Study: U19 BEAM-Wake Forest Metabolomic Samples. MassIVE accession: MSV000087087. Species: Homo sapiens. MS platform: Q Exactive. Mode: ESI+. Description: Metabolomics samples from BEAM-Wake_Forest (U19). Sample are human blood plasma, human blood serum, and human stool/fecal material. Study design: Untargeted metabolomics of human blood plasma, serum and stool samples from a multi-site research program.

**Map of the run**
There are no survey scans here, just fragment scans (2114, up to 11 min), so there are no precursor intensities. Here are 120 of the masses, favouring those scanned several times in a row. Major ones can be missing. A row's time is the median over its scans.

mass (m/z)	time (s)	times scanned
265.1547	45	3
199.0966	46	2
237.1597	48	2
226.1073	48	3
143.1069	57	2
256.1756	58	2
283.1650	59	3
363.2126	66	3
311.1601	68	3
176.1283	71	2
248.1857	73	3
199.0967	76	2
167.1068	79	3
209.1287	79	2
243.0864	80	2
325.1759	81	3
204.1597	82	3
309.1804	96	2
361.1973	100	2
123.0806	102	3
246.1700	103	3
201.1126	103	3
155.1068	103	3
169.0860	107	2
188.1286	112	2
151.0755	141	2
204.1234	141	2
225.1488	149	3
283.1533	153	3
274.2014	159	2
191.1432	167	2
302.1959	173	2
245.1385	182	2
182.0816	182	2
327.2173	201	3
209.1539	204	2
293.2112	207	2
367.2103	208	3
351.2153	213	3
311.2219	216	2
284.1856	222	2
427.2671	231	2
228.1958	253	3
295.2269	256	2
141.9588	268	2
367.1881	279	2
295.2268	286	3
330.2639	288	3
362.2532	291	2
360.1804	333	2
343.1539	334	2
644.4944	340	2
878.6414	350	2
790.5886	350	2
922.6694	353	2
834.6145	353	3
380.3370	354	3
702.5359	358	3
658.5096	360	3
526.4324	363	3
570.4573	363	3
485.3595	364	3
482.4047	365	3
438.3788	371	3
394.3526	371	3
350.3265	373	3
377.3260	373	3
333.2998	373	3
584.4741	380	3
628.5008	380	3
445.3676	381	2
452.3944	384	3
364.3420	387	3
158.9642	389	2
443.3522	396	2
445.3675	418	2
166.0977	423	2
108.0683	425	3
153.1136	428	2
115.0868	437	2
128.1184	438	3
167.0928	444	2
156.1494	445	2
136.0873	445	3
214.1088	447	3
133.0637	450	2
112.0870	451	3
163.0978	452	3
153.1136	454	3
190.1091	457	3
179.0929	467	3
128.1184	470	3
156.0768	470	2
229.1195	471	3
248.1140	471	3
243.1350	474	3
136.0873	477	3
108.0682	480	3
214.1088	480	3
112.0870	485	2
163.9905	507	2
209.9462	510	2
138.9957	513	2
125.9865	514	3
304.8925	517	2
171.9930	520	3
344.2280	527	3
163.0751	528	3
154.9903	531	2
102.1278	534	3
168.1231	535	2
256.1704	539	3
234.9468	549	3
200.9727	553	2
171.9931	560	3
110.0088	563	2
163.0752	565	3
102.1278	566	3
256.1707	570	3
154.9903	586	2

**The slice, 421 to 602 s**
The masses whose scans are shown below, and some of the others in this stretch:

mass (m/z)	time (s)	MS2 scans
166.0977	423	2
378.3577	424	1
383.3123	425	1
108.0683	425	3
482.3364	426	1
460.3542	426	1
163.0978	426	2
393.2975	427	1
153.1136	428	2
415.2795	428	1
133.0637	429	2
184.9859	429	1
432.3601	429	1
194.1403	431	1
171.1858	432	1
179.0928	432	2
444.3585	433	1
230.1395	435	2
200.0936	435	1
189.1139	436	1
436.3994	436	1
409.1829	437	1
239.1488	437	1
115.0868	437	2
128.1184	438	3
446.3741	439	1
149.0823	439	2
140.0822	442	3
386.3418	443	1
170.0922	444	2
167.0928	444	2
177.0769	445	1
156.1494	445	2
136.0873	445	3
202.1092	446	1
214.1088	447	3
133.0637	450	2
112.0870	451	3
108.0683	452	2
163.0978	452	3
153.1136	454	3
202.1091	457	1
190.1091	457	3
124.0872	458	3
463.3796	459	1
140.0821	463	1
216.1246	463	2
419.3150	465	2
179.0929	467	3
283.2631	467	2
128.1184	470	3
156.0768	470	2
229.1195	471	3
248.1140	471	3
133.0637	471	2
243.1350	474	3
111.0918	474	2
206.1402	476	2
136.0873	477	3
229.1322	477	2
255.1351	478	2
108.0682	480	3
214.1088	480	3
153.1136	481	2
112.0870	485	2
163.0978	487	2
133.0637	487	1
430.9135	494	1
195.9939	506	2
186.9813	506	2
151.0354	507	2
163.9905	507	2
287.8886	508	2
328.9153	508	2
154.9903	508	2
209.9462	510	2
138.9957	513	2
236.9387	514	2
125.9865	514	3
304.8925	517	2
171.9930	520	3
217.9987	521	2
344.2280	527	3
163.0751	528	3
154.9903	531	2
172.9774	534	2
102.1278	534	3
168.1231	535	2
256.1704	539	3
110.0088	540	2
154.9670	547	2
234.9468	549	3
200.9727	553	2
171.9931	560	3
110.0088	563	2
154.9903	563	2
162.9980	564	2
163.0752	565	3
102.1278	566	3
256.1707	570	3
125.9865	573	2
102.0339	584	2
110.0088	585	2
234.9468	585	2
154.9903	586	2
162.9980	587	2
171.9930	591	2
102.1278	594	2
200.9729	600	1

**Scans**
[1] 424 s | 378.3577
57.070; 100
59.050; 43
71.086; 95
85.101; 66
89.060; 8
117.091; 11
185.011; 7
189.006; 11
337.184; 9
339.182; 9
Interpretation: [M+NH4]+ of C21H44O4; a weak lead is 1-[1-(1-dodecoxypropan-2-yloxy)propan-2-yloxy]propan-2-ol, CCCCCCCCCCCCOCC(C)OCC(C)OCC(C)O or something close to it. Likely class: Organooxygen compounds.
Assigned peaks: 117.091: C6H13O2+ | 85.101: C6H13+ | 71.086: C5H11+ | 59.050: C3H7O+ | 57.070: C4H9+

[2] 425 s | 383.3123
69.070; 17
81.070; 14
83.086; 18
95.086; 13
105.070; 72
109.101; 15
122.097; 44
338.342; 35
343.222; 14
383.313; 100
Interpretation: Comes out with scan 1, and the two masses fit one molecule, C21H44O4, as [M+NH4]+ there and [M+Na]+ here. The ion is then C21H44NaO4+.
Assigned peaks: 383.313: precursor | 109.101: C8H13+ | 105.070: C8H9+ | 95.086: C7H11+ | 83.086: C6H11+ | 81.070: C6H9+ | 69.070: C5H9+

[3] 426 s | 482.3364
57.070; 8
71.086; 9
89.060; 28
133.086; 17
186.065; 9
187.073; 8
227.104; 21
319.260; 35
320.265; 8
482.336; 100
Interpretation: Low-mass fragments fit 133.086 C6H13O3+, 89.060 C4H9O2+, 71.086 C5H11+, 57.070 C4H9+. Possible markers: 133.086 (polyethylene glycol unit), 89.060 (polyethylene glycol unit).

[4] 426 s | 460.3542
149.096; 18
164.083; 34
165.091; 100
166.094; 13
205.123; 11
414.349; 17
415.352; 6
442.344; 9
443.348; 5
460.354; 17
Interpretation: Neutral losses: CH2O2 to 414.349. Tentative formulas, best first: C27H46N3O3+, score 0.57; C25H51NO4P+, score 0.42. The first would be C27H45N3O3 as [M+H]+. Assuming C27H46N3O3+: assigned ions: 442.344 C27H44N3O2+, 414.349 C26H44N3O+, 205.123 C13H17O2+, 165.091 C10H13O2+, 149.096 C10H13O+.

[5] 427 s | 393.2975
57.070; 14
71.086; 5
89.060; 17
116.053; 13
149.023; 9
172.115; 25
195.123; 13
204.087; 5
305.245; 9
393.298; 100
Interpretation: Ion formula probably C22H42NaO4+. This scan alone may not settle the call.

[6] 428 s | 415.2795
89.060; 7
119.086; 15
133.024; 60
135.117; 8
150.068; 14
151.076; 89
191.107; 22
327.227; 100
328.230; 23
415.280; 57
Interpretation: Low-mass fragments fit 151.076 C9H11O2+, 135.117 C10H15+, 119.086 C9H11+, 89.060 C4H9O2+.

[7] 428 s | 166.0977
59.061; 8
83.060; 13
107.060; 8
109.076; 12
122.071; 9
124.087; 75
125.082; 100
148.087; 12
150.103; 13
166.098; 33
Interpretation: Composition C8H12N3O+; not identified further. This scan alone may not settle the call.

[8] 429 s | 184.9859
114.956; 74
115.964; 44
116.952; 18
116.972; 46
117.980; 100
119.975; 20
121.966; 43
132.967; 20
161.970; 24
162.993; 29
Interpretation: Likely inorganic or metal-containing ion. This scan alone may not settle the call.

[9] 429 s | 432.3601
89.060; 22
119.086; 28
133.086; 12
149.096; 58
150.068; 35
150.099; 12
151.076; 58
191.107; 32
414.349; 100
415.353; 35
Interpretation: Neutral losses: H2O to 414.349. Low-mass fragments fit 151.076 C9H11O2+, 149.096 C10H13O+, 133.086 C6H13O3+, 119.086 C9H11+, 89.060 C4H9O2+. Possible markers: 89.060 (polyethylene glycol unit).

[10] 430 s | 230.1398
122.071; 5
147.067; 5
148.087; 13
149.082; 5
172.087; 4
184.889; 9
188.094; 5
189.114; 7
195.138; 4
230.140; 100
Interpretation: Ion formula probably C12H16N5+.
Assigned peaks: 230.140: precursor | 189.114: C10H13N4+ (C2H3N lost) | 188.094: C9H10N5+ (C3H6 lost) | 172.087: C10H10N3+ (C2H6N2 lost) | 149.082: C7H9N4+ (C5H7N lost) | 148.087: C8H10N3+ (C4H6N2 lost) | 147.067: C7H7N4+ (C5H9N lost) | 122.071: C6H8N3+ (C6H8N2 lost)

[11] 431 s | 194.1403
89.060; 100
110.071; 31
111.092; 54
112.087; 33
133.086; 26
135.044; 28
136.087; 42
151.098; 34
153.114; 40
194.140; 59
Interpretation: Composition C9H16N5+; not identified further. This scan alone may not settle the call.
Assigned peaks: 194.140: precursor | 153.114: C7H13N4+ (C2H3N lost) | 151.098: C7H11N4+ (C2H5N lost) | 136.087: C7H10N3+ (C2H6N2 lost) | 112.087: C5H10N3+ (C4H6N2 lost) | 111.092: C6H11N2+ (C3H5N3 lost) | 110.071: C5H8N3+ (C4H8N2 lost)

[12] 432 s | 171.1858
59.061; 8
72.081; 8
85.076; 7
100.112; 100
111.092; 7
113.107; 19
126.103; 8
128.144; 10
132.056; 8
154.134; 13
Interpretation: Ion C10H23N2+, likely [M+H]+ of C10H22N2; structure open.
Assigned peaks: 128.144: C8H18N+ (C2H5N lost) | 113.107: C6H13N2+ (C4H10 lost) | 100.112: C6H14N+ (C4H9N lost) | 85.076: C4H9N2+ (C6H14 lost) | 72.081: C4H10N+ (C6H13N lost) | 59.061: C2H7N2+ (C8H16 lost)

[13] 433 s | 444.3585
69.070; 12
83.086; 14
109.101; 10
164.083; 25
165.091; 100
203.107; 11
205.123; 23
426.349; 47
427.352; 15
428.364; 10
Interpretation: Level 4: C27H45N3O2 | [M+H]+.
Assigned peaks: 426.349: C27H44N3O+ (H2O lost) | 205.123: C13H17O2+ | 203.107: C13H15O2+ | 165.091: C10H13O2+ | 164.083: C10H12O2+• | 109.101: C8H13+ | 83.086: C6H11+ | 69.070: C5H9+

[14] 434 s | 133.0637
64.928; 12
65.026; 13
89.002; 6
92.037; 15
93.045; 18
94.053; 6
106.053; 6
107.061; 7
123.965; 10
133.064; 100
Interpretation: Neutral losses: HCN to 106.053. Low-mass fragments fit 93.045 C5H5N2+.

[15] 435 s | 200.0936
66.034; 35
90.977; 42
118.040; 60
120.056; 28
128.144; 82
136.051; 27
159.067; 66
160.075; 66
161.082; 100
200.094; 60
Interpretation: Ion formula probably C10H10N5+. This scan alone may not settle the call.
Assigned peaks: 200.094: precursor | 161.082: C8H9N4+ (C2HN lost) | 160.075: C8H8N4+• | 159.067: C8H7N4+ (C2H3N lost) | 120.056: C6H6N3+ (C4H4N2 lost) | 118.040: C6H4N3+ (C4H6N2 lost) | 66.034: C4H4N+ (C6H6N4 lost)

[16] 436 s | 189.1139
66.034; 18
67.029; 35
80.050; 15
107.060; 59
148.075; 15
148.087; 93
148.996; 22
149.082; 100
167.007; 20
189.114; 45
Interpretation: Ion formula probably C10H13N4+.
Assigned peaks: 189.114: precursor | 149.082: C7H9N4+ (C3H4 lost) | 148.087: C8H10N3+ (C2H3N lost) | 148.075: C7H8N4+• | 107.060: C6H7N2+ (C4H6N2 lost) | 80.050: C5H6N+ (C5H7N3 lost) | 67.029: C3H3N2+ (C7H10N2 lost) | 66.034: C4H4N+ (C6H9N3 lost)

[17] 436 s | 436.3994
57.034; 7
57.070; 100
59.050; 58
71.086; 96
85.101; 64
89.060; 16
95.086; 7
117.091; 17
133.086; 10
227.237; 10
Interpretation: [M+NH4]+ of C24H50O5; a weak lead is CCCCCCCCCCCCOCC(C)OCC(C)OCC(C)OCC(C)O or something close to it.
Assigned peaks: 227.237: C15H31O+ | 117.091: C6H13O2+ | 95.086: C7H11+ | 85.101: C6H13+ | 71.086: C5H11+ | 59.050: C3H7O+ | 57.070: C4H9+ | 57.034: C3H5O+

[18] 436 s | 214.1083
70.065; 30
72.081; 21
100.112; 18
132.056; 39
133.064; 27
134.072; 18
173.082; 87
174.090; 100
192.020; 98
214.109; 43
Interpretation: Composition C11H12N5+; not identified further. This scan alone may not settle the call.
Assigned peaks: 214.109: precursor | 174.090: C9H10N4+• | 173.082: C9H9N4+ (C2H3N lost) | 134.072: C7H8N3+ (C4H4N2 lost) | 133.064: C7H7N3+• | 132.056: C7H6N3+ (C4H6N2 lost) | 70.065: C4H8N+ (C7H4N4 lost)

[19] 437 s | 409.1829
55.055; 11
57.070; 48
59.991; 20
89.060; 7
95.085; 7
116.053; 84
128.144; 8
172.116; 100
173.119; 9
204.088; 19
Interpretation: Low-mass fragments fit 128.144 C8H18N+, 95.085 C7H11+, 89.060 C4H9O2+, 57.070 C4H9+, 55.055 C4H7+.

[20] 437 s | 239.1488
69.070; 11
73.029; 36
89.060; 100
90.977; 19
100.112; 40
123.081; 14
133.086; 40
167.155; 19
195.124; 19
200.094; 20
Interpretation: Ion C10H23O6+, likely [M+H]+ of C10H22O6; structure open.
Assigned peaks: 195.124: C8H19O5+ (C2H4O lost) | 133.086: C6H13O3+ (C4H10O3 lost) | 123.081: C8H11O+ | 89.060: C4H9O2+ (C6H14O4 lost) | 73.029: C3H5O2+ | 69.070: C5H9+
Chance of each structure for C10H22O6 [M+H]+: pentaethylene glycol, OCCOCCOCCOCCOCCO, p=0.43 | not listed, p=0.57

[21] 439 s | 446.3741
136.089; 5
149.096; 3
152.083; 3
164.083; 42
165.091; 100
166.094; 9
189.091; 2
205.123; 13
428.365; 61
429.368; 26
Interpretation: Formula C27H47N3O2 ([M+H]+), rings plus double bonds: 6. No structure assigned.
Assigned peaks: 428.365: C27H46N3O+ (H2O lost) | 205.123: C13H17O2+ | 165.091: C10H13O2+ | 164.083: C10H12O2+•

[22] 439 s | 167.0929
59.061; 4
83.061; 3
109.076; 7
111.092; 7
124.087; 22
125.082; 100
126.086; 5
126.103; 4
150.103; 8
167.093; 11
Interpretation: Ion C7H11N4O+, likely [M+H]+ of C7H10N4O; structure open.
Assigned peaks: 167.093: precursor | 125.082: C5H9N4+ (C2H2O lost) | 124.087: C6H10N3+ (HNCO lost) | 111.092: C6H11N2+ (CN2O lost) | 109.076: C6H9N2+ (CH2N2O lost)
Chance of each structure for C7H10N4O [M+H]+: CC(=O)Nc1nc(C)nc(C)n1 (in silico), p=0.06 | CC(=O)Nc1nnc(C)c(C)n1 (in silico), p=0.05 | N-[6-(methylamino)pyrimidin-4-yl]acetamide, CNc1cc(NC(C)=O)ncn1, p=0.04 | not listed, p=0.85

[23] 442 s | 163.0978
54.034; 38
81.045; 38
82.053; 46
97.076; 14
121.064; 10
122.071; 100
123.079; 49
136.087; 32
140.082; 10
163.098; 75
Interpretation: Composition C8H11N4+; not identified further.
Assigned peaks: 163.098: precursor | 136.087: C7H10N3+ (HCN lost) | 123.079: C6H9N3+• | 122.071: C6H8N3+ (C2H3N lost) | 97.076: C5H9N2+ (C3H2N2 lost) | 81.045: C4H5N2+ (C4H6N2 lost) | 54.034: C3H4N+ (C5H7N3 lost)

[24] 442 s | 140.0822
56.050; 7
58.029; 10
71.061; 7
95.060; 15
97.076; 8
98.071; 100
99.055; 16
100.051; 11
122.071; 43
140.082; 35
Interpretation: Composition C6H10N3O+; not identified further.
Assigned peaks: 140.082: precursor | 122.071: C6H8N3+ (H2O lost) | 100.051: C3H6N3O+ (C3H4 lost) | 99.055: C4H7N2O+ (C2H3N lost) | 98.071: C4H8N3+ (C2H2O lost) | 97.076: C5H9N2+ (HNCO lost) | 95.060: C5H7N2+ (CH3NO lost) | 71.061: C3H7N2+ (C3H3NO lost) | 58.029: C2H4NO+ (C4H6N2 lost) | 56.050: C3H6N+ (C3H4N2O lost)

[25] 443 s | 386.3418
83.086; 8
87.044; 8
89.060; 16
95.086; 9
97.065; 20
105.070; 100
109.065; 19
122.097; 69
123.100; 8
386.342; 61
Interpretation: Ion C26H44NO+, likely [M+H]+ of C26H43NO; structure open.
Assigned peaks: 386.342: precursor | 122.097: C8H12N+ | 109.065: C7H9O+ | 105.070: C8H9+ | 97.065: C6H9O+ | 95.086: C7H11+ | 83.086: C6H11+

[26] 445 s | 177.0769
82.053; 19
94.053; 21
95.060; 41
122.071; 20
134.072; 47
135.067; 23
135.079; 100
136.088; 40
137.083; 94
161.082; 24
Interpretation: Ion formula probably C8H9N4O+.
Assigned peaks: 135.079: C7H9N3+• | 135.067: C6H7N4+ (C2H2O lost) | 134.072: C7H8N3+ (HNCO lost) | 122.071: C6H8N3+ (C2HNO lost) | 95.060: C5H7N2+ (C3H2N2O lost) | 94.053: C5H6N2+•

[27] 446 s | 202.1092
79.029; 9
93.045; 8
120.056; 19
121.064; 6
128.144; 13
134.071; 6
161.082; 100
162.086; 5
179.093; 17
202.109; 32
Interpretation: Composition C10H12N5+; not identified further.
Assigned peaks: 202.109: precursor | 161.082: C8H9N4+ (C2H3N lost) | 134.071: C7H8N3+ (C3H4N2 lost) | 120.056: C6H6N3+ (C4H6N2 lost) | 93.045: C5H5N2+ (C5H7N3 lost) | 79.029: C4H3N2+ (C6H9N3 lost)

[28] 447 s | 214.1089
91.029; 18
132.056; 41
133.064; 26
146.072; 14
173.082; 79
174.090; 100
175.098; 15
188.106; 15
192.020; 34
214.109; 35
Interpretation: Ion formula probably C11H12N5+.
Assigned peaks: 214.109: precursor | 188.106: C10H12N4+• | 175.098: C9H11N4+ (C2HN lost) | 174.090: C9H10N4+• | 173.082: C9H9N4+ (C2H3N lost) | 146.072: C8H8N3+ (C3H4N2 lost) | 133.064: C7H7N3+• | 132.056: C7H6N3+ (C4H6N2 lost) | 91.029: C5H3N2+ (C6H9N3 lost)

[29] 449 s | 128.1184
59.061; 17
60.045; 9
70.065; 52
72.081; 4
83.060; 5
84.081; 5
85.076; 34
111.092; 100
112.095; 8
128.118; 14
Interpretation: Composition C6H14N3+; not identified further.
Assigned peaks: 128.118: precursor | 111.092: C6H11N2+ (NH3 lost) | 85.076: C4H9N2+ (C2H5N lost) | 84.081: C5H10N+ (CH4N2 lost) | 83.060: C4H7N2+ (C2H7N lost) | 70.065: C4H8N+ (C2H6N2 lost) | 59.061: C2H7N2+ (C4H7N lost)
Chance of each structure for C6H13N3 [M+H]+: 2-(2-methyl-4,5-dihydroimidazol-1-yl)ethanamine, CC1=NCCN1CCN, p=0.10 | not listed, p=0.90

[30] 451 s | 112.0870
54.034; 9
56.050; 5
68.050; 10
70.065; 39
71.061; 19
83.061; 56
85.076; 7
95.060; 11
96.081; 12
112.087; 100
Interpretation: Composition C5H10N3+; not identified further.
Assigned peaks: 112.087: precursor | 95.060: C5H7N2+ (NH3 lost) | 85.076: C4H9N2+ (HCN lost) | 83.061: C4H7N2+ (CH3N lost) | 71.061: C3H7N2+ (C2H3N lost) | 70.065: C4H8N+ (CH2N2 lost) | 68.050: C4H6N+ (CH4N2 lost) | 56.050: C3H6N+ (C2H4N2 lost) | 54.034: C3H4N+ (C2H6N2 lost)

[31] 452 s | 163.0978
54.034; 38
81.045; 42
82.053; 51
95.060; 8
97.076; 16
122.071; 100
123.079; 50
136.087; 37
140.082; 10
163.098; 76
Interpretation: Composition C8H11N4+; not identified further.
Assigned peaks: 163.098: precursor | 136.087: C7H10N3+ (HCN lost) | 123.079: C6H9N3+• | 122.071: C6H8N3+ (C2H3N lost) | 97.076: C5H9N2+ (C3H2N2 lost) | 95.060: C5H7N2+ (C3H4N2 lost) | 81.045: C4H5N2+ (C4H6N2 lost) | 54.034: C3H4N+ (C5H7N3 lost)

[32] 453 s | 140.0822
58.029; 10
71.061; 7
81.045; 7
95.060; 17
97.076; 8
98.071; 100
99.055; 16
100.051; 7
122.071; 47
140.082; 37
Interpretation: Ion C6H10N3O+, likely [M+H]+ of C6H9N3O; structure open.
Assigned peaks: 140.082: precursor | 122.071: C6H8N3+ (H2O lost) | 100.051: C3H6N3O+ (C3H4 lost) | 99.055: C4H7N2O+ (C2H3N lost) | 98.071: C4H8N3+ (C2H2O lost) | 97.076: C5H9N2+ (HNCO lost) | 95.060: C5H7N2+ (CH3NO lost) | 81.045: C4H5N2+ (C2H5NO lost) | 71.061: C3H7N2+ (C3H3NO lost) | 58.029: C2H4NO+ (C4H6N2 lost)

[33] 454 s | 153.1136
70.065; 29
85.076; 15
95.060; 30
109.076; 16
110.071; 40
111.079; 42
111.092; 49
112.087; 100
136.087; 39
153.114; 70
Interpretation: Composition C7H13N4+; not identified further.
Assigned peaks: 153.114: precursor | 136.087: C7H10N3+ (NH3 lost) | 112.087: C5H10N3+ (C2H3N lost) | 111.092: C6H11N2+ (CH2N2 lost) | 110.071: C5H8N3+ (C2H5N lost) | 109.076: C6H9N2+ (CH4N2 lost) | 95.060: C5H7N2+ (C2H6N2 lost) | 85.076: C4H9N2+ (C3H4N2 lost) | 70.065: C4H8N+ (C3H5N3 lost)

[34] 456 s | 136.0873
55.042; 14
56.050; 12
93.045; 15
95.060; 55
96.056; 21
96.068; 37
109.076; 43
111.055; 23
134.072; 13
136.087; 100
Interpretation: Composition C7H10N3+; not identified further.
Assigned peaks: 136.087: precursor | 109.076: C6H9N2+ (HCN lost) | 96.056: C4H6N3+ (C3H4 lost) | 95.060: C5H7N2+ (C2H3N lost) | 93.045: C5H5N2+ (C2H5N lost) | 56.050: C3H6N+ (C4H4N2 lost)

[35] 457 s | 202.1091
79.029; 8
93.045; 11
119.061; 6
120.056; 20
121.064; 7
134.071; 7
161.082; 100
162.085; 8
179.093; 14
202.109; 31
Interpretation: Composition C10H12N5+; not identified further.
Assigned peaks: 202.109: precursor | 161.082: C8H9N4+ (C2H3N lost) | 134.071: C7H8N3+ (C3H4N2 lost) | 120.056: C6H6N3+ (C4H6N2 lost) | 119.061: C7H7N2+ (C3H5N3 lost) | 93.045: C5H5N2+ (C5H7N3 lost) | 79.029: C4H3N2+ (C6H9N3 lost)

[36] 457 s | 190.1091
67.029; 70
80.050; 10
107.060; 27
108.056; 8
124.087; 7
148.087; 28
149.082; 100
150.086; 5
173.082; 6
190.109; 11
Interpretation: Composition C9H12N5+; not identified further.
Assigned peaks: 190.109: precursor | 173.082: C9H9N4+ (NH3 lost) | 149.082: C7H9N4+ (C2H3N lost) | 148.087: C8H10N3+ (CH2N2 lost) | 124.087: C6H10N3+ (C3H2N2 lost) | 108.056: C5H6N3+ (C4H6N2 lost) | 107.060: C6H7N2+ (C3H5N3 lost) | 80.050: C5H6N+ (C4H6N4 lost) | 67.029: C3H3N2+ (C6H9N3 lost)

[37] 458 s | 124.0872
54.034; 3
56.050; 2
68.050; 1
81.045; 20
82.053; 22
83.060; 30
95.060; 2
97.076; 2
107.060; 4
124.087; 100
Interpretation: Composition C6H10N3+; not identified further.
Assigned peaks: 124.087: precursor | 107.060: C6H7N2+ (NH3 lost) | 97.076: C5H9N2+ (HCN lost) | 95.060: C5H7N2+ (CH3N lost) | 83.060: C4H7N2+ (C2H3N lost) | 81.045: C4H5N2+ (C2H5N lost) | 68.050: C4H6N+ (C2H4N2 lost) | 56.050: C3H6N+ (C3H4N2 lost) | 54.034: C3H4N+ (C3H6N2 lost)

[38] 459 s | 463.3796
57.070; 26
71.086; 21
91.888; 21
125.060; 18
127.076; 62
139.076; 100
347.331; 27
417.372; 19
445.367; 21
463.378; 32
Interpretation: Composition C29H51O4+; not identified further.
Assigned peaks: 463.378: precursor | 445.367: C29H49O3+ (H2O lost) | 417.372: C28H49O2+ (CH2O2 lost) | 347.331: C24H43O+ (C5H8O3 lost) | 139.076: C8H11O2+ | 127.076: C7H11O2+ | 125.060: C7H9O2+ | 71.086: C5H11+ | 57.070: C4H9+
Chance of each structure for C29H50O4 [M+H]+: CC1=C(C)C(=O)C2(CCC(C)(O)CCCC(C)CCCC(C)CCCC(C)C)OC2(C)C1=O, p=0.13 | Alpha-Tocospiro A, CC(=O)C1(O)C(C)=C(C)C(=O)C12CCC(C)(CCCC(C)CCCC(C)CCCC(C)C)O2, p=0.13 | CC1=C(CCC(C)(O)CCCC(C)CCCC(C)CCCC(C)C)C(=O)C2(C)OC2(C)C1=O, p=0.10 | CC1=C2CCC(C)(CCCC(C)CCCC(C)CCCC(C)C)OC23OC3(C)C(C)(O)C1=O, p=0.08 | CC1=C(C)C(=O)C2(C)OC(C)(CCCC(C)CCCC(C)CCCC(C)C)CCC2(O)C1=O, p=0.07 | not listed, p=0.49

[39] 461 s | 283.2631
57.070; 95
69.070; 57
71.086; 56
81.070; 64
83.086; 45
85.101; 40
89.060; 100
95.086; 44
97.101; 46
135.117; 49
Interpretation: Ion C18H35O2+, likely [M+H]+ of C18H34O2; structure open.
Assigned peaks: 135.117: C10H15+ | 97.101: C7H13+ (C11H22O2 lost) | 95.086: C7H11+ (C11H24O2 lost) | 85.101: C6H13+ (C12H22O2 lost) | 83.086: C6H11+ | 81.070: C6H9+ | 71.086: C5H11+ | 69.070: C5H9+ | 57.070: C4H9+

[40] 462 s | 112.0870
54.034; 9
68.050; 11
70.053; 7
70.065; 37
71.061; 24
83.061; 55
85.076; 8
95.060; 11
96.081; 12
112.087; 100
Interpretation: Composition C5H10N3+; not identified further.
Assigned peaks: 112.087: precursor | 95.060: C5H7N2+ (NH3 lost) | 85.076: C4H9N2+ (HCN lost) | 83.061: C4H7N2+ (CH3N lost) | 71.061: C3H7N2+ (C2H3N lost) | 70.065: C4H8N+ (CH2N2 lost) | 68.050: C4H6N+ (CH4N2 lost) | 54.034: C3H4N+ (C2H6N2 lost)

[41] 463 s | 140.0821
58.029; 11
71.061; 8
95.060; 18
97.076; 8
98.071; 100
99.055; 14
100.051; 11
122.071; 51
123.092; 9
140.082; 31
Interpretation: Ion C6H10N3O+, likely [M+H]+ of C6H9N3O; structure open.
Assigned peaks: 140.082: precursor | 122.071: C6H8N3+ (H2O lost) | 100.051: C3H6N3O+ (C3H4 lost) | 99.055: C4H7N2O+ (C2H3N lost) | 98.071: C4H8N3+ (C2H2O lost) | 97.076: C5H9N2+ (HNCO lost) | 95.060: C5H7N2+ (CH3NO lost) | 71.061: C3H7N2+ (C3H3NO lost) | 58.029: C2H4NO+ (C4H6N2 lost)

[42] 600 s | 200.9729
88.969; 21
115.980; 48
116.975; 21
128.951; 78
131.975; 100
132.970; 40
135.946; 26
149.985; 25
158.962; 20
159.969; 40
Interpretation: Likely inorganic or metal-containing ion.

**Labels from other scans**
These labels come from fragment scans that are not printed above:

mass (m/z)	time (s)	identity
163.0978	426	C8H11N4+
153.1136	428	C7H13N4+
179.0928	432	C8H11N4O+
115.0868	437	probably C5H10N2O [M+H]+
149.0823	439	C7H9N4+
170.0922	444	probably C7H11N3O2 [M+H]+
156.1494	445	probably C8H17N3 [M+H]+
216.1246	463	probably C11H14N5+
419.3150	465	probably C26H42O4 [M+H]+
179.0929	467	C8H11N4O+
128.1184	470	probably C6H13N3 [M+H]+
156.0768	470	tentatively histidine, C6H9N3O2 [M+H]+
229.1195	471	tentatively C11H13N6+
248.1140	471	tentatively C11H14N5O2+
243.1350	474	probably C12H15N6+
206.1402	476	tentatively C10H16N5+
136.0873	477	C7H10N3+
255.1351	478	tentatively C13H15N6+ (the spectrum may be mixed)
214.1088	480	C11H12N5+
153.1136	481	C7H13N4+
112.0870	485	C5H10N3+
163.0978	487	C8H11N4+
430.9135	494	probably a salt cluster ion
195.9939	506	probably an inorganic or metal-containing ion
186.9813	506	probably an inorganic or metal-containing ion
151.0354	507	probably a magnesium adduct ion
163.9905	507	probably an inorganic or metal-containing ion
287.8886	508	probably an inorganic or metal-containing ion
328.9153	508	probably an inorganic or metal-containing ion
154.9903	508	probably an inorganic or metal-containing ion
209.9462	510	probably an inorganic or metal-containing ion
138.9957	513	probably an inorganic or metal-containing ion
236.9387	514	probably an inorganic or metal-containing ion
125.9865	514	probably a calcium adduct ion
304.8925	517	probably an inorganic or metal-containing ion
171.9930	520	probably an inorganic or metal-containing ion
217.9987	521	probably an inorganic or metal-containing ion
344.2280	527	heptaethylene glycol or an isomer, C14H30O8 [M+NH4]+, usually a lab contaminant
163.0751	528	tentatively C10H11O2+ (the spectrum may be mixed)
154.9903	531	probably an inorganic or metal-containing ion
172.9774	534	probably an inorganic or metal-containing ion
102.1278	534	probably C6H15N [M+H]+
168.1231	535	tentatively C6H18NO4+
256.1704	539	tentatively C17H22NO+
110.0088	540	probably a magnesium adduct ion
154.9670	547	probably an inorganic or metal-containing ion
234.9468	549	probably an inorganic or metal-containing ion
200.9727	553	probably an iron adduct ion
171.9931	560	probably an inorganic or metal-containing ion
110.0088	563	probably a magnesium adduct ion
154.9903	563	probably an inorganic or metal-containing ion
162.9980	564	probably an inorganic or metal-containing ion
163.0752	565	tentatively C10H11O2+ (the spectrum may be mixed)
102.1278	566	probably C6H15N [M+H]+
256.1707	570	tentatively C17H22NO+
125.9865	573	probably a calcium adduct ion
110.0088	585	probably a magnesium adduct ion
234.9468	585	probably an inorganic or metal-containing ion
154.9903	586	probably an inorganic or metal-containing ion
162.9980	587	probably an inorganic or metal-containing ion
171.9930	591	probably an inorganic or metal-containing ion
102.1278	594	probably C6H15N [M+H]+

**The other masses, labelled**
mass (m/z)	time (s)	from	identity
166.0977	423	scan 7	probably C8H12N3O+
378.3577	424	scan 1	tentatively 1-[1-(1-dodecoxypropan-2-yloxy)propan-2-yloxy]propan-2-ol or an isomer, C21H44O4 [M+NH4]+, usually a lab contaminant
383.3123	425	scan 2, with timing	probably [M+Na]+ of the molecule that gives 378.3577 (C21H44O4), usually a lab contaminant
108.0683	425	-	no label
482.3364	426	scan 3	no label
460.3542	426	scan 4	no label
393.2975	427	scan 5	tentatively C22H42NaO4+
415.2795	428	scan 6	no label
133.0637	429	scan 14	no label
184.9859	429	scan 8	probably an inorganic or metal-containing ion
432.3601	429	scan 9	no label
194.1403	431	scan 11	probably C9H16N5+
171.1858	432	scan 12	probably C10H22N2 [M+H]+
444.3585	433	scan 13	probably C27H45N3O2 [M+H]+
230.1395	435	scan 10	tentatively C12H16N5+
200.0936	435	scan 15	tentatively C10H10N5+
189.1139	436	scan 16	tentatively C10H13N4+
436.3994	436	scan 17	tentatively CCCCCCCCCCCCOCC(C)OCC(C)OCC(C)OCC(C)O or an isomer, C24H50O5 [M+NH4]+, usually a lab contaminant
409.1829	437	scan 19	no label
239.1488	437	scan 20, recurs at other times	probably C10H22O6 [M+H]+ (perhaps background, or a peak's tail)
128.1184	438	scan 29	C6H14N3+
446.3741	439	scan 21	probably C27H47N3O2 [M+H]+
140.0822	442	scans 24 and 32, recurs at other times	probably C6H9N3O [M+H]+ (perhaps background, or a peak's tail)
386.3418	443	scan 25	probably C26H43NO [M+H]+
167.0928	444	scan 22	probably C7H10N4O [M+H]+
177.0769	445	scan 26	tentatively C8H9N4O+
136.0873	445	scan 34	C7H10N3+
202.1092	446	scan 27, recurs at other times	C10H12N5+ (perhaps background, or a peak's tail)
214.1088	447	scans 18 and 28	probably C11H12N5+
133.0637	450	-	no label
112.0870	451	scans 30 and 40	C5H10N3+
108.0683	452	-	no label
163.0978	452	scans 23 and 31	C8H11N4+
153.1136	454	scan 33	C7H13N4+
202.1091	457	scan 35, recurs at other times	C10H12N5+ (perhaps background, or a peak's tail)
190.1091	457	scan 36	C9H12N5+
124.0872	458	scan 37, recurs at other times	C6H10N3+ (perhaps background, or a peak's tail)
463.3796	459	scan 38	C29H51O4+
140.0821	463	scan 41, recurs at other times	probably C6H9N3O [M+H]+ (perhaps background, or a peak's tail)
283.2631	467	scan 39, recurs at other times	probably C18H34O2 [M+H]+ (perhaps background, or a peak's tail)
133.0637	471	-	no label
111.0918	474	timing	probably [M+H-NH3]+ of the molecule that gives 128.1184 (C6H13N3)
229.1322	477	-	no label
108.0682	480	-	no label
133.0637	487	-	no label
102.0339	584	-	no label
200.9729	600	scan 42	probably an inorganic or metal-containing ion

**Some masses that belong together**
- At 424 s, 2 masses probably come from one molecule, tentatively 1-[1-(1-dodecoxypropan-2-yloxy)propan-2-yloxy]propan-2-ol or an isomer (C21H44O4), usually a lab contaminant: 378.3577 [M+NH4]+ and 383.3123 [M+Na]+.
- At 470 s, 2 masses probably come from one molecule, C6H13N3: 128.1184 [M+H]+ and 111.0918 [M+H-NH3]+.